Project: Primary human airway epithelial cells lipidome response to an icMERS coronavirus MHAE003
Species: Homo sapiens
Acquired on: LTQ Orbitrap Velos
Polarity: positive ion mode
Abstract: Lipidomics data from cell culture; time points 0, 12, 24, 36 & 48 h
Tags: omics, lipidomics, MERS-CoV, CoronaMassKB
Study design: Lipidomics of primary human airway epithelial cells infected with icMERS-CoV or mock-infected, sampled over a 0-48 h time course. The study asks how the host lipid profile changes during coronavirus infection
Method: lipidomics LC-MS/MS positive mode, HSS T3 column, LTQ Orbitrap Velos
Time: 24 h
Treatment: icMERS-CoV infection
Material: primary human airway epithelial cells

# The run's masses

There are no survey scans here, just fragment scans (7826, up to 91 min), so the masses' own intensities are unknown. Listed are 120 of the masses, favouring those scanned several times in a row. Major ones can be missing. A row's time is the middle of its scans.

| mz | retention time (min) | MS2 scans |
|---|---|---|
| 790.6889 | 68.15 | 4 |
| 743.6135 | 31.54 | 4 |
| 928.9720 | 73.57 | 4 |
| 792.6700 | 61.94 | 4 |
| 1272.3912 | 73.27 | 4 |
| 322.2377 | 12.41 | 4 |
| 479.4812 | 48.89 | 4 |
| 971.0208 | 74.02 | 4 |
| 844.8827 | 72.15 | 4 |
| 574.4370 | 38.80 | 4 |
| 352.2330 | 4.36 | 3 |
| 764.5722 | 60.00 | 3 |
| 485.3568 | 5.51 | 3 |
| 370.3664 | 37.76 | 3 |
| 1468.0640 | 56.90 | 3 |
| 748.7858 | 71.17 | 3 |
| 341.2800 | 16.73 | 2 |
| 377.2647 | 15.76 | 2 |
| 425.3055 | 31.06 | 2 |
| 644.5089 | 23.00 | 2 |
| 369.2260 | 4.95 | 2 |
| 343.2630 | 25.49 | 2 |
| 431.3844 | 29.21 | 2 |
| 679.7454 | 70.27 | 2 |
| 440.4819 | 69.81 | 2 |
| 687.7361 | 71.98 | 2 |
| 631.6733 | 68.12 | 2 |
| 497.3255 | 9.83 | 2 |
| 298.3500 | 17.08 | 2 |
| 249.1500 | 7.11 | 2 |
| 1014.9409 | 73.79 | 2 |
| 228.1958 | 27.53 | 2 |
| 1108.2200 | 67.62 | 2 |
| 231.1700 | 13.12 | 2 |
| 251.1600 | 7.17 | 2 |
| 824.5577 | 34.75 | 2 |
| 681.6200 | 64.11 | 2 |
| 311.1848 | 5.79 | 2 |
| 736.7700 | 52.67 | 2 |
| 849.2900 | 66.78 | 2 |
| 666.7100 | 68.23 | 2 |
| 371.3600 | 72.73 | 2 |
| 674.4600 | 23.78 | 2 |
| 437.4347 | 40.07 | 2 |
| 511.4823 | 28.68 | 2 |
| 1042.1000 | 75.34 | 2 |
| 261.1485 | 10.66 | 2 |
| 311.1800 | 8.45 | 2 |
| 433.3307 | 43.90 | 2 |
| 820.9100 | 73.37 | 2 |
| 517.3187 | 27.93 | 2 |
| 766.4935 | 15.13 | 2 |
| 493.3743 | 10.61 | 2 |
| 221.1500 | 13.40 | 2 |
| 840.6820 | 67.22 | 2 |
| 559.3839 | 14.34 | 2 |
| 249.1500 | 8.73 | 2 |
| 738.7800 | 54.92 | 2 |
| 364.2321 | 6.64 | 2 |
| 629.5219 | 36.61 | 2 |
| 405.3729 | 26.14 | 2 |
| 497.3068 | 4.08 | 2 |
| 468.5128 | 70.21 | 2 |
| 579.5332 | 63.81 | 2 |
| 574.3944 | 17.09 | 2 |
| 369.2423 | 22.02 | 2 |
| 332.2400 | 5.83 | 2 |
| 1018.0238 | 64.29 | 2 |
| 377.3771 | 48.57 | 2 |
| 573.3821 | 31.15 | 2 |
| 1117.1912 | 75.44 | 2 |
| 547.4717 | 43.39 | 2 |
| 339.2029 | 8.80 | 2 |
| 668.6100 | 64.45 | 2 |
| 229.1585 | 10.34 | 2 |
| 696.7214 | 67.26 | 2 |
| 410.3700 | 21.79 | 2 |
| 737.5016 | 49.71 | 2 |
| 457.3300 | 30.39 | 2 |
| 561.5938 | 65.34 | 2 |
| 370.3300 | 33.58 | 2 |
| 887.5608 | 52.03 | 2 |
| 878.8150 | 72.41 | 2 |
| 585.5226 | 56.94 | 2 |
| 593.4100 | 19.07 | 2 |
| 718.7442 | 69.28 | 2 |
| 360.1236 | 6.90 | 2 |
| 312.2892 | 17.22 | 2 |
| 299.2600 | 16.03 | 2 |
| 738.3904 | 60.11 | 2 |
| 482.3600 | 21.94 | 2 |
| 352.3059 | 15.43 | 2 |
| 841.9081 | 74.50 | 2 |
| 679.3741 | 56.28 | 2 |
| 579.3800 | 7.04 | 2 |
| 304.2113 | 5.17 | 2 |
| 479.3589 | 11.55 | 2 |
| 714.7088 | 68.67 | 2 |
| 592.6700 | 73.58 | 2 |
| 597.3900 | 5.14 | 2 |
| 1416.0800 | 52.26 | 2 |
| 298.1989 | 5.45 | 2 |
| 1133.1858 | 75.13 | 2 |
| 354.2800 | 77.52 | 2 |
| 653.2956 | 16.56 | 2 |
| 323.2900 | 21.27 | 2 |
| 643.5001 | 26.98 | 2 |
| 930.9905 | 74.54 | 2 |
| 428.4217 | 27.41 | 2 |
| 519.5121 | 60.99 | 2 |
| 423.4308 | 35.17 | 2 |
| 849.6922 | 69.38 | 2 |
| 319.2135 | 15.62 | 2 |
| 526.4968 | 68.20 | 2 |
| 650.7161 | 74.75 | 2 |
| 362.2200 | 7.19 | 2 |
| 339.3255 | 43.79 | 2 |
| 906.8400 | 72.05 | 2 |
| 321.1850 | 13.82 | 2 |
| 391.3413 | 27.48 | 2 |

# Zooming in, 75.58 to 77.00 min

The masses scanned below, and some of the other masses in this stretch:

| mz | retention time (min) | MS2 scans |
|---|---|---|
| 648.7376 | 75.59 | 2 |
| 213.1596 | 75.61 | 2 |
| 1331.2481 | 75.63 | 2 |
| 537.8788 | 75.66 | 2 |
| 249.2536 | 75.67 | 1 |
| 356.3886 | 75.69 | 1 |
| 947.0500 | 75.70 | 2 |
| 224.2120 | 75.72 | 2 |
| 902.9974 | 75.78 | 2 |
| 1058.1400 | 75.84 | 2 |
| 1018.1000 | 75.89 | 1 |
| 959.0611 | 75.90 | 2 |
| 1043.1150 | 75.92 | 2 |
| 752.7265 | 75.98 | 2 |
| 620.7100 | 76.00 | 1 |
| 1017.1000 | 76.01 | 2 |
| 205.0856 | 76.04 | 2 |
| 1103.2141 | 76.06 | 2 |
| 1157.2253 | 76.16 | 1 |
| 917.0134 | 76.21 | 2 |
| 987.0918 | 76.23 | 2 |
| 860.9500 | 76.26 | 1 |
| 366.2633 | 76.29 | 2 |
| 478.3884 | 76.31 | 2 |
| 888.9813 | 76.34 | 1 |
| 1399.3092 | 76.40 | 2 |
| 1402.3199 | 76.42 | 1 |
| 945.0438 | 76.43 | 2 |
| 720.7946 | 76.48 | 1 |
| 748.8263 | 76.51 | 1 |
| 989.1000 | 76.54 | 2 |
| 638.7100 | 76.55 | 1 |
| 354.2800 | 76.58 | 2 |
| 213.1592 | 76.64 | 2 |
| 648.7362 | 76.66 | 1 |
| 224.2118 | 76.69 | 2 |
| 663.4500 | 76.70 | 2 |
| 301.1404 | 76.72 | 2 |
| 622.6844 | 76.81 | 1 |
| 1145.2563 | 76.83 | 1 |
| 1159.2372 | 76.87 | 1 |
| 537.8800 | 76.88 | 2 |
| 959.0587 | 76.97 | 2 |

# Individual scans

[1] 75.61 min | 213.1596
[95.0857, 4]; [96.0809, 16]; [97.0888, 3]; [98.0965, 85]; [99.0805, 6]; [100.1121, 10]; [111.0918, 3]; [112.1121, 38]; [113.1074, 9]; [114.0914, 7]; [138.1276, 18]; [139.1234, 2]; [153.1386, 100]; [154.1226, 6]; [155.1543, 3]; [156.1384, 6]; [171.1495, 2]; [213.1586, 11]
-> Ion C11H21N2O2+, likely [M+H]+ of C11H20N2O2; structure open. Confidence 0.90.
Assigned peaks: 96.0809 C6H10N+ | 98.0965 C6H12N+ | 99.0805 C6H11O+ | 100.1121 C6H14N+ | 112.1121 C7H14N+ | 113.1074 C6H13N2+ | 114.0914 C6H12NO+ | 138.1276 C9H16N+ | 153.1386 C9H17N2+ | 154.1226 C9H16NO+ | 156.1384 C9H18NO+ | 213.1586 precursor

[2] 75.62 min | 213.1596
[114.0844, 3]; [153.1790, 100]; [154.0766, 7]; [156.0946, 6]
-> Ion formula C11H21N2O2+; adduct and structure open. This scan alone may not settle the call. Much of the strong signal is not assigned to this ion.

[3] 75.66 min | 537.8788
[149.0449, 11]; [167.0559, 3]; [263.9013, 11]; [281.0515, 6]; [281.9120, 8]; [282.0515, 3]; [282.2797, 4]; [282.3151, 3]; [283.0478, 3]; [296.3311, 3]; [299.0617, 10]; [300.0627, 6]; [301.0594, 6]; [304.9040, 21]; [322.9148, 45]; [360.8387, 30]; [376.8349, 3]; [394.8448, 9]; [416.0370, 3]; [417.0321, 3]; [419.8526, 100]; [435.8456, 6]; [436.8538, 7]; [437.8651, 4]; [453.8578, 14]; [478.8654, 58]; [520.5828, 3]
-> Likely inorganic or metal-containing ion. Confidence 0.80.

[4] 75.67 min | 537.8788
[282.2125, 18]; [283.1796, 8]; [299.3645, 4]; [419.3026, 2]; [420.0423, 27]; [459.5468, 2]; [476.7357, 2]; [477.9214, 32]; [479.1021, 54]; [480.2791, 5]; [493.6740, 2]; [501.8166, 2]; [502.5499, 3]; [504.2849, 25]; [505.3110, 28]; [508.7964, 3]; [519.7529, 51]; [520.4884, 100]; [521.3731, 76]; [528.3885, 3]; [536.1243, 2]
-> Likely inorganic or metal-containing ion. This scan alone may not settle the call. Confidence 0.78.

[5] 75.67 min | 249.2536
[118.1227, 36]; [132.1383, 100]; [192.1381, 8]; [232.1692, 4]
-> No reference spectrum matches. Formula: undetermined. By mass alone: 132.1383 C7H18NO+, 118.1227 C6H16NO+.

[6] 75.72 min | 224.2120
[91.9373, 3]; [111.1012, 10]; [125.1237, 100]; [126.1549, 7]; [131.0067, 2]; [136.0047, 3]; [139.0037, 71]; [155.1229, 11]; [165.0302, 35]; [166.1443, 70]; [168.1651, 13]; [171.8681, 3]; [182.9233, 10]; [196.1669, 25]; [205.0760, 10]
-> Ion formula C13H26N3+; adduct and structure open. This scan alone may not settle the call. Much of the strong signal is not assigned to this ion.

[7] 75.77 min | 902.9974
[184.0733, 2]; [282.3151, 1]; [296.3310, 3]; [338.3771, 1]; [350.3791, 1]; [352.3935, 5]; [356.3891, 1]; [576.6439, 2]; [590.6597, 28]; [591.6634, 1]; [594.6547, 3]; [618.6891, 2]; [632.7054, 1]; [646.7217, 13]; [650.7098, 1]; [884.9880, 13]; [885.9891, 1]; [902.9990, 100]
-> Best ion formula, uncertain: C62H128NO+. Confidence 0.57.
Assigned peaks: 296.3310 C20H42N+ | 352.3935 C24H50N+ | 576.6439 C40H82N+ | 590.6597 C41H84N+ | 594.6547 C40H84NO+ | 618.6891 C43H88N+ | 646.7217 C45H92N+ | 884.9880 C62H126N+ | 902.9990 precursor
Ranked candidates for C62H127NO [M+H]+: CCCCCCCCCCCCCCCCCCCCCC[N+]([O-])(CCCCCCCCCCCCCCCCCC)CCCCCCCCCCCCCCCCCCCCCC (in silico) 0.17 | none of these 0.83

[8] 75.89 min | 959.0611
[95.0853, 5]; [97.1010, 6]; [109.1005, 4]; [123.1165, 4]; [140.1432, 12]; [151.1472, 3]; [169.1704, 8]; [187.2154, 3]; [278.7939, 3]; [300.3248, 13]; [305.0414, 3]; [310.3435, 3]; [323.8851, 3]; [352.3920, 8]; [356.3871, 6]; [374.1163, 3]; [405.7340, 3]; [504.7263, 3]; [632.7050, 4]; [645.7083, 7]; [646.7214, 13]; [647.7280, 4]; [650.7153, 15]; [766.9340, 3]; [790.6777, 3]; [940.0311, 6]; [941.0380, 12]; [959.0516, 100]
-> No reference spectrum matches. Formula: undetermined. By mass alone: 169.1704 C10H21N2+, 140.1432 C9H18N+, 123.1165 C9H15+, 109.1005 C8H13+, 97.1010 C7H13+, 95.0853 C7H11+.

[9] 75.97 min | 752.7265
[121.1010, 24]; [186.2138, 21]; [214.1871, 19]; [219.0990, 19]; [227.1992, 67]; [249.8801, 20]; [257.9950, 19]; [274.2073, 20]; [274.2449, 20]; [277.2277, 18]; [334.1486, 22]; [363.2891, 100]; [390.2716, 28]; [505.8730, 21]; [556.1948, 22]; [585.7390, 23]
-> Best ion formula, uncertain: C51H94NO2+.

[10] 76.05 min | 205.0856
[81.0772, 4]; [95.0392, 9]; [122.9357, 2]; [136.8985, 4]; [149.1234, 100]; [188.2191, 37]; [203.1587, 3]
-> Ion formula C12H13O3+; adduct and structure open. This scan alone may not settle the call. Much of the strong signal is not assigned to this ion.

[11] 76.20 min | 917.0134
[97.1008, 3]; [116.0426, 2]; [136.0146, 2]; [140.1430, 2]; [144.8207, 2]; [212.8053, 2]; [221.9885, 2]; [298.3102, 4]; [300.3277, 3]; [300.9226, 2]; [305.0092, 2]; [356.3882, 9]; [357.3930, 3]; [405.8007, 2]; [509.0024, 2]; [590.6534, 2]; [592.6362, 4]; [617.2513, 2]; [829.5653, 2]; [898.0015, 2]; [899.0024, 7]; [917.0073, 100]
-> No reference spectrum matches. Formula: undetermined. Precursor loses H2O to 899.0024. By mass alone: 140.1430 C9H18N+, 97.1008 C7H13+.

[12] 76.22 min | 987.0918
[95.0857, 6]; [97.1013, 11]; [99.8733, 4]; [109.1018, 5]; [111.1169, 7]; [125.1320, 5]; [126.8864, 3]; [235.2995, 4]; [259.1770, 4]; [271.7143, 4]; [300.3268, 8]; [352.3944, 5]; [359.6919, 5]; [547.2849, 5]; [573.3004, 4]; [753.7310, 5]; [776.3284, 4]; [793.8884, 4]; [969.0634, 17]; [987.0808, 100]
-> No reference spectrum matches. Formula: undetermined. By mass alone: 125.1320 C9H17+, 111.1169 C8H15+, 109.1018 C8H13+, 97.1013 C7H13+, 95.0857 C7H11+.

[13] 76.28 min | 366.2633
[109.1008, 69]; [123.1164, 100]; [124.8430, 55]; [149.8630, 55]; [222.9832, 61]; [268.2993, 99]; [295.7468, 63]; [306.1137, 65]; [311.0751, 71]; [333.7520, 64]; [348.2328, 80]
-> Best ion formula, uncertain: C21H36NO4+.

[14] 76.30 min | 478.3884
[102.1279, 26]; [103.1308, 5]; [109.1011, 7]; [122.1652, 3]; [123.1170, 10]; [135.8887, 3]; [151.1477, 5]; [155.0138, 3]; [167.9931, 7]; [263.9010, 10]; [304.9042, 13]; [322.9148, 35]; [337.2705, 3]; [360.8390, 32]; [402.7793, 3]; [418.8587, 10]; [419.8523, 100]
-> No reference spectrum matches. Formula: undetermined. By mass alone: 123.1170 C9H15+, 109.1011 C8H13+, 102.1279 C6H16N+.

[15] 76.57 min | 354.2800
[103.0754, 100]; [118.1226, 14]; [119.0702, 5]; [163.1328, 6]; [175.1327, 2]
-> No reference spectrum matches. Formula: undetermined. By mass alone: 163.1328 C8H19O3+, 119.0702 C5H11O3+, 118.1226 C6H16NO+.

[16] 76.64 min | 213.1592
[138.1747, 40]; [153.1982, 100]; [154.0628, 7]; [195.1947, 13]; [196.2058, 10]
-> Ion formula C11H21N2O2+; adduct and structure open. This scan alone may not settle the call. Much of the strong signal is not assigned to this ion.

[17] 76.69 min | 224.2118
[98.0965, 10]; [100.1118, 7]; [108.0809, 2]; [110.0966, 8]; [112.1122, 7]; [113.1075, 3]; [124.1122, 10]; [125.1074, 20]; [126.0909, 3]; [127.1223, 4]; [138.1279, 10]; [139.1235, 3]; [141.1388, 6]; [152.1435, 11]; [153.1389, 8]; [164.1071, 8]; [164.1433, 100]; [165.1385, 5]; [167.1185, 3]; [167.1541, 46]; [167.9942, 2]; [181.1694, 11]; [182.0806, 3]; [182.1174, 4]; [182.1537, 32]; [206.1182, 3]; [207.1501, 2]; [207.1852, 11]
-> Ion C13H26N3+, likely [M+H]+ of C13H25N3; structure open. Confidence 0.87.
Assigned peaks: 98.0965 C6H12N+ | 100.1118 C6H14N+ | 110.0966 C7H12N+ | 112.1122 C7H14N+ | 124.1122 C8H14N+ | 125.1074 C7H13N2+ | 138.1279 C9H16N+ | 141.1388 C8H17N2+ | 152.1435 C10H18N+ | 153.1389 C9H17N2+ | 164.1433 C11H18N+ | 165.1385 C10H17N2+ | 167.1541 C10H19N2+ | 181.1694 C11H21N2+ | 207.1852 C13H23N2+
Ranked candidates for C13H25N3 [M+H]+: CC(C)C1N2CC3(C)CN1CC(C)(C2)C3N 0.11 | none of these 0.89

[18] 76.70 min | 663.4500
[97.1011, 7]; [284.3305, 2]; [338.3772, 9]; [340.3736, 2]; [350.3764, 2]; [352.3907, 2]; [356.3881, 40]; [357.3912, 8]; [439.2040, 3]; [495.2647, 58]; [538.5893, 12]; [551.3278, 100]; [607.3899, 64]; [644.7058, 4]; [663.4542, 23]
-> Tentatively Tris(2,4-di-tert-butylphenyl)phosphate, CC(C)(C)c1ccc(OP(=O)(Oc2ccc(C(C)(C)C)cc2C(C)(C)C)Oc2ccc(C(C)(C)C)cc2C(C)(C)C)c(C(C)(C)C)c1 (C42H63O4P, [M+H]+). Confidence 0.65.
Assigned peaks: 97.1011 C7H13+ | 495.2647 C30H40O4P+ | 551.3278 C34H48O4P+ | 607.3899 C38H56O4P+ | 663.4542 precursor
Ranked candidates for C42H63O4P [M+H]+: Tris(2,4-di-tert-butylphenyl)phosphate, CC(C)(C)c1ccc(OP(=O)(Oc2ccc(C(C)(C)C)cc2C(C)(C)C)Oc2ccc(C(C)(C)C)cc2C(C)(C)C)c(C(C)(C)C)c1 0.65 | none of these 0.35

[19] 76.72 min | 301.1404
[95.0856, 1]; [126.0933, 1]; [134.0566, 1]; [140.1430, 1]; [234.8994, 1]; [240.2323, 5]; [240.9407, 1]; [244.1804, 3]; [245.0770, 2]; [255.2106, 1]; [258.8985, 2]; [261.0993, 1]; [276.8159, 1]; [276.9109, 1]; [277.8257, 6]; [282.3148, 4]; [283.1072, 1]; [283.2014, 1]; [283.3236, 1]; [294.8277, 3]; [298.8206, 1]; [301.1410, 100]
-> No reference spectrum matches. Formula: undetermined. By mass alone: 140.1430 C9H18N+, 95.0856 C7H11+.

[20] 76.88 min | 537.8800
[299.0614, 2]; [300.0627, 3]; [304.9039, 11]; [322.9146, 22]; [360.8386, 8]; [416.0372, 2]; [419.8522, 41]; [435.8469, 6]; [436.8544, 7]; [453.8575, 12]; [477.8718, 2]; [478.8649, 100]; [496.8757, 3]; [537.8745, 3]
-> Likely inorganic or metal-containing ion. Confidence 0.80.

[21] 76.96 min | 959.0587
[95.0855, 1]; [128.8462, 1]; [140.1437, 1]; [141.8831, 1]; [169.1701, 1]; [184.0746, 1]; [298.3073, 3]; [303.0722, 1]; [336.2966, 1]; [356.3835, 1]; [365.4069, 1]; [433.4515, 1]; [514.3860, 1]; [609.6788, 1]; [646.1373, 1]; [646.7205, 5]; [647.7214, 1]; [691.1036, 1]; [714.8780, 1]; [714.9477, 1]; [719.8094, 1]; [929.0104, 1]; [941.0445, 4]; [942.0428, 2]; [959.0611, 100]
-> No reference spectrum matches. Formula: undetermined. By mass alone: 169.1701 C10H21N2+, 140.1437 C9H18N+, 95.0855 C7H11+.

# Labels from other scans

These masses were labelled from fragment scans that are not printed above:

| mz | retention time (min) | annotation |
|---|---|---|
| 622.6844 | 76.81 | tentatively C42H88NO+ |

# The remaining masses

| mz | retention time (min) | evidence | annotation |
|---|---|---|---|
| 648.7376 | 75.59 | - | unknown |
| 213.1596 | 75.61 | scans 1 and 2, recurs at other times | probably C11H20N2O2 [M+H]+ (perhaps background, or a peak's tail) |
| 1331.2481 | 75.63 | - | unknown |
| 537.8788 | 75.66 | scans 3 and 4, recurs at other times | probably an inorganic or metal-containing ion (perhaps background, or a peak's tail) |
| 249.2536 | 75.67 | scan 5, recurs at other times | unknown (perhaps background, or a peak's tail) |
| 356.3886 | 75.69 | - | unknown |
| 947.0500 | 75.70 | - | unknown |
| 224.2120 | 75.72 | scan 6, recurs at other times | probably C13H26N3+ (the spectrum may be mixed) (perhaps background, or a peak's tail) |
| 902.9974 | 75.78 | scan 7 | tentatively C62H128NO+ |
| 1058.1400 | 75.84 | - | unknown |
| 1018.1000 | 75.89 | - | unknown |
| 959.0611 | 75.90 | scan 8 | unknown |
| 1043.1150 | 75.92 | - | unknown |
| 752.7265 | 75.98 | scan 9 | tentatively C51H94NO2+ |
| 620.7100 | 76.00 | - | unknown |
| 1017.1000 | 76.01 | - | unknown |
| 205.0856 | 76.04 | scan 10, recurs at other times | probably C12H13O3+ (the spectrum may be mixed) (perhaps background, or a peak's tail) |
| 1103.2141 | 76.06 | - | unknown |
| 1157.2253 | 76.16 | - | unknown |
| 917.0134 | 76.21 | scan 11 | unknown |
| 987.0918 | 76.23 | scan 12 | unknown |
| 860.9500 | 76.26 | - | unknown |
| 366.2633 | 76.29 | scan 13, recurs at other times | tentatively C21H36NO4+ (perhaps background, or a peak's tail) |
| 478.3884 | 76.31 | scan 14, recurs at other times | unknown (perhaps background, or a peak's tail) |
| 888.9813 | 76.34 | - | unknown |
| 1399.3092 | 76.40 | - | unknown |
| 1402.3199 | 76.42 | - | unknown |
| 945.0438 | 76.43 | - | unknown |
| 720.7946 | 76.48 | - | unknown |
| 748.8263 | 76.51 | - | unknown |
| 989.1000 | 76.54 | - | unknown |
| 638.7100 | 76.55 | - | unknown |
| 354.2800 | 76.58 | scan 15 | unknown |
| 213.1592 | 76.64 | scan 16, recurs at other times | probably C11H21N2O2+ (the spectrum may be mixed) (perhaps background, or a peak's tail) |
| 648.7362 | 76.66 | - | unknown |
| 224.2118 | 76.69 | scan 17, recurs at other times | probably C13H25N3 [M+H]+ (perhaps background, or a peak's tail) |
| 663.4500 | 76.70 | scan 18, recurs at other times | tentatively Tris(2,4-di-tert-butylphenyl)phosphate, C42H63O4P [M+H]+, usually a lab contaminant (perhaps background, or a peak's tail) |
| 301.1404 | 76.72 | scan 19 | unknown |
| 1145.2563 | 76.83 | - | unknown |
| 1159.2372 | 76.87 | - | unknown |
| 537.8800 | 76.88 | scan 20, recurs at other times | probably an inorganic or metal-containing ion (perhaps background, or a peak's tail) |
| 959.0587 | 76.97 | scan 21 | unknown |